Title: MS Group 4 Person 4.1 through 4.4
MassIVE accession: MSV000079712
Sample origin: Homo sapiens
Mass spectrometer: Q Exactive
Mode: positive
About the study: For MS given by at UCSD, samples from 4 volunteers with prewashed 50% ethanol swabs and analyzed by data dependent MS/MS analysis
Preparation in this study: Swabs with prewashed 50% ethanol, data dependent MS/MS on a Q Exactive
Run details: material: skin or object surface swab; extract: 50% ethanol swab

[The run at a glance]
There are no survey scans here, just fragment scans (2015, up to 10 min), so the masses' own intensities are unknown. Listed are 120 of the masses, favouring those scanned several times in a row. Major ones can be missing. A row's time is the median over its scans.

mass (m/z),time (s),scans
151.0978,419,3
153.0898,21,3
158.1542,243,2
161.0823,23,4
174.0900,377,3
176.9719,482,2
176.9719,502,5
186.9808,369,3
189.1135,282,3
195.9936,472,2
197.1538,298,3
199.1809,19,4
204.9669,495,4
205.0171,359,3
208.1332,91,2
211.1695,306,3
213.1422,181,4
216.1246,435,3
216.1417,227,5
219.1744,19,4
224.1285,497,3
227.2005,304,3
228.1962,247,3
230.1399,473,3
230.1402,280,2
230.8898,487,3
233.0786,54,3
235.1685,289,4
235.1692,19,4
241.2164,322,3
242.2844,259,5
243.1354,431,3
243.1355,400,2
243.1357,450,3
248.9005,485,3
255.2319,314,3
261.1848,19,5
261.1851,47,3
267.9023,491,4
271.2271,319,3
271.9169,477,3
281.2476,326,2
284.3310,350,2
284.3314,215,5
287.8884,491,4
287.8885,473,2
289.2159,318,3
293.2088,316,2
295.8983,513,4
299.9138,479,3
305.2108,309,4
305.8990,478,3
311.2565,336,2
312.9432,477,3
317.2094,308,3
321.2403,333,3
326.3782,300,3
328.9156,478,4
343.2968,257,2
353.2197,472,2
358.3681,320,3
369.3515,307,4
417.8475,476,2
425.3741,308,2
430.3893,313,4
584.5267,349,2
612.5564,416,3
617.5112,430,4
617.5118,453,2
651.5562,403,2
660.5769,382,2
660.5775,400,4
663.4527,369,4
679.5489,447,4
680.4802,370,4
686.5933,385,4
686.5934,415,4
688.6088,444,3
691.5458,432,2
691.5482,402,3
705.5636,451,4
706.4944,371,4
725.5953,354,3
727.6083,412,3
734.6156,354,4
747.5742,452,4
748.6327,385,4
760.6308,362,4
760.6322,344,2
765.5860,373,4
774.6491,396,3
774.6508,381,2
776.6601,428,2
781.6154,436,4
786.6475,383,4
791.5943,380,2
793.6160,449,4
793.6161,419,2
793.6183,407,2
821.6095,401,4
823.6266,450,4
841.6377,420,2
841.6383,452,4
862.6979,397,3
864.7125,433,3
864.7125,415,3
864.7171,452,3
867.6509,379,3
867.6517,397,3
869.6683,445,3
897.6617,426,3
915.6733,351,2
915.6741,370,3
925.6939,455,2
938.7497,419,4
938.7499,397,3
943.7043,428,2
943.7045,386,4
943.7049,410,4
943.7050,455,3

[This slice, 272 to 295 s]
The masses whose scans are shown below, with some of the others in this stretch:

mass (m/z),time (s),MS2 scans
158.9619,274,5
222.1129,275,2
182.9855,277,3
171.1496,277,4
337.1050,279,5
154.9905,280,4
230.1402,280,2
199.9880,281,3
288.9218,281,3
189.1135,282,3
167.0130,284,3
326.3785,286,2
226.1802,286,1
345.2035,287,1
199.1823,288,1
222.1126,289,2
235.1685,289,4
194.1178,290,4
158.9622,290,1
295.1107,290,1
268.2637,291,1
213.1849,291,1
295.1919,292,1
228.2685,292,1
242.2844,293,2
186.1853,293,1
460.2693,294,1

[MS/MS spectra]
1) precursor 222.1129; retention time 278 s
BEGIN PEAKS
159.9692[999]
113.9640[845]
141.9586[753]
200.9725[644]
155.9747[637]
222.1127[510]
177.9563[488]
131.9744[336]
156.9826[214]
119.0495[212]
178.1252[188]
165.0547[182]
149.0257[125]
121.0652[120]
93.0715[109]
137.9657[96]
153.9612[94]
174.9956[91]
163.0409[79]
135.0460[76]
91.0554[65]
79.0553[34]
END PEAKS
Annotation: Tentative composition C12H16NO3+. The call may need more than this one scan. Much of the strong signal is not assigned to this ion.

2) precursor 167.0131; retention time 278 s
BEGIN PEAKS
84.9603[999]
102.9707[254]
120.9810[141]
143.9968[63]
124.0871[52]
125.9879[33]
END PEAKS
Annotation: Reads as inorganic or metal-containing ion. Estimated probability 0.80.

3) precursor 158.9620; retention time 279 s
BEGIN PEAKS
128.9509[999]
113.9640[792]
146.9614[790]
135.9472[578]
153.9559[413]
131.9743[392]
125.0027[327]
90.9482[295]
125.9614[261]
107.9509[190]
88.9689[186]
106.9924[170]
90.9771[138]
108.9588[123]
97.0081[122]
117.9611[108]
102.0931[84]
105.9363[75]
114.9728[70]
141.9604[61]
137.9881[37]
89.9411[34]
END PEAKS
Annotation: Reads as salt cluster ion. Estimated probability 0.80.

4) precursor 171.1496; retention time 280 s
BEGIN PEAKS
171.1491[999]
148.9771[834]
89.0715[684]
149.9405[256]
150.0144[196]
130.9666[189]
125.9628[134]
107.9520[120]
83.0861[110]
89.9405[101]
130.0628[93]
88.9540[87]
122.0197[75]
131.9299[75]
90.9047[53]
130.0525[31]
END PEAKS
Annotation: Composition C9H19N2O+; not identified further. A better scan would help confirm this. Much of the strong signal is not assigned to this ion.

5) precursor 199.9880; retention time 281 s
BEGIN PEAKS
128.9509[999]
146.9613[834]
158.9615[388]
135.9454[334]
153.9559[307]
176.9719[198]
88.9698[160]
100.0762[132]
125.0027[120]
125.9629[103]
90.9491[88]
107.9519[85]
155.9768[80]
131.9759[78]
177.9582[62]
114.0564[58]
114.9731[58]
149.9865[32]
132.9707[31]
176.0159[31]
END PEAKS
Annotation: Reads as inorganic or metal-containing ion. Estimated probability 0.80.

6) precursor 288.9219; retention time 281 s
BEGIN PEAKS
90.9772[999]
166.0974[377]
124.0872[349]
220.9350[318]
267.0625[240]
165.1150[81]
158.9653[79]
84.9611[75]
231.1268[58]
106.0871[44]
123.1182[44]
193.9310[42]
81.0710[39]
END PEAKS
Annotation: Reads as inorganic or metal-containing ion. Estimated probability 0.80.

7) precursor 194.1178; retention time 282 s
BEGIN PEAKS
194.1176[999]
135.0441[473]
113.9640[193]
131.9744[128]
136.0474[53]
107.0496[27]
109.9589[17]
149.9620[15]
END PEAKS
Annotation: Tentative composition C11H16NO2+. Estimated probability 0.85.
Candidates for C11H16NO2 [M]+, with the chance of each: (4-carboxyphenyl)methyl-trimethylazanium, C[N+](C)(C)Cc1ccc(C(=O)O)cc1 (12%); other (88%)
Fragment ions: m/z 194.1176 precursor; m/z 135.0441 C8H7O2+; m/z 107.0496 C7H7O+

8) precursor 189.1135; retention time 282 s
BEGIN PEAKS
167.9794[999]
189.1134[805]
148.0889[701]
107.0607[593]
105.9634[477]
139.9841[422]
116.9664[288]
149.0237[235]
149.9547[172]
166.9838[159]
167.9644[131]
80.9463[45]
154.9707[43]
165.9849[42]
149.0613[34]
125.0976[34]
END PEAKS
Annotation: Tentative composition C10H13N4+. Possibly formed in the source. Much of the strong signal is not assigned to this ion.

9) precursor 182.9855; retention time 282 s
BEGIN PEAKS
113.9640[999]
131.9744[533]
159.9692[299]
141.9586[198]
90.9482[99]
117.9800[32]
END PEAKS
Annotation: Reads as inorganic or metal-containing ion. Estimated probability 0.80.

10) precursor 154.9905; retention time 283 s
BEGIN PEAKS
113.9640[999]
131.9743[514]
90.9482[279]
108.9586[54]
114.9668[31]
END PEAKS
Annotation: Reads as inorganic or metal-containing ion. Estimated probability 0.80.

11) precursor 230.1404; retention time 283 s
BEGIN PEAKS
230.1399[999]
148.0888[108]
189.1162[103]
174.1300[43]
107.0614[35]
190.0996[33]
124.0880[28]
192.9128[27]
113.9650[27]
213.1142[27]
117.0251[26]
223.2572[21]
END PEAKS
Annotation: Composition C12H16N5+; not identified further. A better scan would help confirm this.

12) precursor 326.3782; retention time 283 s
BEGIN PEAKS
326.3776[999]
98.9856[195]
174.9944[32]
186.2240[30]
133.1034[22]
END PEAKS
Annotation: Tentative composition C22H48N+.

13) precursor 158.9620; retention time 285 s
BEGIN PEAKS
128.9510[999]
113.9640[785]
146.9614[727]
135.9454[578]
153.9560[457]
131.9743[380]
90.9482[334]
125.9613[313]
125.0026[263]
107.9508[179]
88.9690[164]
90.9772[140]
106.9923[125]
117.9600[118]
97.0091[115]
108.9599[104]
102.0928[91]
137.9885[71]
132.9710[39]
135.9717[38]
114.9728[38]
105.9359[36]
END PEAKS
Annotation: Reads as salt cluster ion. Estimated probability 0.80.

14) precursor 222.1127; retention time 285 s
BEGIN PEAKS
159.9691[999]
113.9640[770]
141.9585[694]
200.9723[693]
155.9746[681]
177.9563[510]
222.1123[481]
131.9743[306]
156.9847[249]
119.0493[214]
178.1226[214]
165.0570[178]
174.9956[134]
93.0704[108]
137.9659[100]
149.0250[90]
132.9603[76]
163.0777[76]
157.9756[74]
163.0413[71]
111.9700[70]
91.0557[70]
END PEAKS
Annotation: Tentative composition C12H16NO3+. The call may need more than this one scan. Much of the strong signal is not assigned to this ion.

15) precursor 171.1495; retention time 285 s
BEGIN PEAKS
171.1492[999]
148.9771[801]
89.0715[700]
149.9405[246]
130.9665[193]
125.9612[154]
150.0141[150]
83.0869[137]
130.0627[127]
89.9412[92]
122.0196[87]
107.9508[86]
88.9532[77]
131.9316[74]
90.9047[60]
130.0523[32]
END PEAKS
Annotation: Composition C9H19N2O+; not identified further. A better scan would help confirm this.

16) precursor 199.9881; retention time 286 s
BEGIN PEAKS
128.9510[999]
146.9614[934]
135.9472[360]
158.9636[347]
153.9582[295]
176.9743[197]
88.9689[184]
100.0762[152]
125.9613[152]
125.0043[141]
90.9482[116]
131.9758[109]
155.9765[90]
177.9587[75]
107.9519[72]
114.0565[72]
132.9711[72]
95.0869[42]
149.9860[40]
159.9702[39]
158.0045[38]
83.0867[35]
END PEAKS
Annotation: Reads as inorganic or metal-containing ion. Estimated probability 0.80.

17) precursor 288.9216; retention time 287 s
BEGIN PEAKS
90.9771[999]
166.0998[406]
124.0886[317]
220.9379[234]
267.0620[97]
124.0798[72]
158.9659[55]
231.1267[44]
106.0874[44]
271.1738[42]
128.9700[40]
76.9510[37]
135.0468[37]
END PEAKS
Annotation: Reads as inorganic or metal-containing ion. Estimated probability 0.80.

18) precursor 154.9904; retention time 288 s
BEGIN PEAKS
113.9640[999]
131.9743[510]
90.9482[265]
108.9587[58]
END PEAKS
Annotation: Reads as inorganic or metal-containing ion. Estimated probability 0.80.

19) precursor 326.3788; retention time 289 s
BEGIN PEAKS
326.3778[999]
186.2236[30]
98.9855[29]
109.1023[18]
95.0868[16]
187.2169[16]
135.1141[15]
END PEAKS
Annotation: Tentative composition C22H48N+.

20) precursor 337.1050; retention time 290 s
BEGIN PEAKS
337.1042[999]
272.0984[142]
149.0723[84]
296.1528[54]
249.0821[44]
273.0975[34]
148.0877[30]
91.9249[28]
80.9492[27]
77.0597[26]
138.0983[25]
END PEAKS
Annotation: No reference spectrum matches. No confident formula. Small ions: 148.0877 C8H10N3+, 77.0597 C3H9O2+.

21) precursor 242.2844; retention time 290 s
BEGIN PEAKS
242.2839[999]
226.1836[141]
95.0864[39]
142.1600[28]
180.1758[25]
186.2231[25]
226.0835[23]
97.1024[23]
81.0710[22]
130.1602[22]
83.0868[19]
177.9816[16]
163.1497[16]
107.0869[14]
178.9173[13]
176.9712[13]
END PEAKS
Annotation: Composition C16H36N+; not identified further. A better scan would help confirm this.

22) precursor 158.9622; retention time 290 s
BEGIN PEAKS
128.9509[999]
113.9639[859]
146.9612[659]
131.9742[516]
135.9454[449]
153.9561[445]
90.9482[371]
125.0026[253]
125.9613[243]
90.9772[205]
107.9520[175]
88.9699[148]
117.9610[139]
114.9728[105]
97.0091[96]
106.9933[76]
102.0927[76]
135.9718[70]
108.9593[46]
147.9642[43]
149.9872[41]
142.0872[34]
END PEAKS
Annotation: Reads as salt cluster ion. Estimated probability 0.80.

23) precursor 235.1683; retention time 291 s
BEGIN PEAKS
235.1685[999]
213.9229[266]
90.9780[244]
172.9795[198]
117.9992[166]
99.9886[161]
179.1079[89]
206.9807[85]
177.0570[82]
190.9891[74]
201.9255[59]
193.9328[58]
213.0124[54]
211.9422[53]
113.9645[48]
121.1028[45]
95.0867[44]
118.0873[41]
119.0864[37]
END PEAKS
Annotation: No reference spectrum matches. No confident formula. Small ions: 119.0864 C9H11+.

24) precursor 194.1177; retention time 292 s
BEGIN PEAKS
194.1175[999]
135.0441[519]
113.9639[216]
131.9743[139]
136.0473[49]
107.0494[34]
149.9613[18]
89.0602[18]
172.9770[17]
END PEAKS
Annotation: Tentative composition C11H16NO2+. Estimated probability 0.85.
Candidates for C11H16NO2 [M]+, with the chance of each: (4-carboxyphenyl)methyl-trimethylazanium, C[N+](C)(C)Cc1ccc(C(=O)O)cc1 (12%); other (88%)
Fragment ions: m/z 194.1175 precursor; m/z 135.0441 C8H7O2+; m/z 107.0494 C7H7O+

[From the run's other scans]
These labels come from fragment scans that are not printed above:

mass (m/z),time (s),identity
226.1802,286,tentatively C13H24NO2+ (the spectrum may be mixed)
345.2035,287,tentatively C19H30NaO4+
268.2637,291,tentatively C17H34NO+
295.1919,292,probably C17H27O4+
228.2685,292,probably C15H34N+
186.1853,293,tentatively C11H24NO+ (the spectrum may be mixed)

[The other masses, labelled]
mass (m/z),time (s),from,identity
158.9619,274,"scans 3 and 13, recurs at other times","probably a salt cluster ion (perhaps background, or a peak's tail)"
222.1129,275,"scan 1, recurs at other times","tentatively C12H16NO3+ (the spectrum may be mixed) (perhaps background, or a peak's tail)"
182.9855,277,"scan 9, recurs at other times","probably an inorganic or metal-containing ion (perhaps background, or a peak's tail)"
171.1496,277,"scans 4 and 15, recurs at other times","probably C9H19N2O+ (the spectrum may be mixed) (perhaps background, or a peak's tail)"
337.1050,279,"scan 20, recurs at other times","no label (perhaps background, or a peak's tail)"
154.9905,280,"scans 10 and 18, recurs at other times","probably an inorganic or metal-containing ion (perhaps background, or a peak's tail)"
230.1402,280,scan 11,probably C12H16N5+
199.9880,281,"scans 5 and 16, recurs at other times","probably an inorganic or metal-containing ion (perhaps background, or a peak's tail)"
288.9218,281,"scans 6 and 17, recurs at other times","probably an inorganic or metal-containing ion (perhaps background, or a peak's tail)"
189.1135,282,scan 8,tentatively C10H13N4+ (the spectrum may be mixed)
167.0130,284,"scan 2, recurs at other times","probably an inorganic or metal-containing ion (perhaps background, or a peak's tail)"
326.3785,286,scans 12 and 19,tentatively C22H48N+
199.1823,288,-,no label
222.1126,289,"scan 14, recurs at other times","tentatively C12H16NO3+ (the spectrum may be mixed) (perhaps background, or a peak's tail)"
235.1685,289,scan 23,no label
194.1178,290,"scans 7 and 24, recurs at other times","tentatively C11H16NO2+ (perhaps background, or a peak's tail)"
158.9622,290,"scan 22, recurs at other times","probably a salt cluster ion (perhaps background, or a peak's tail)"
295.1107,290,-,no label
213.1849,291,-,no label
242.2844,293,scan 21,probably C16H36N+
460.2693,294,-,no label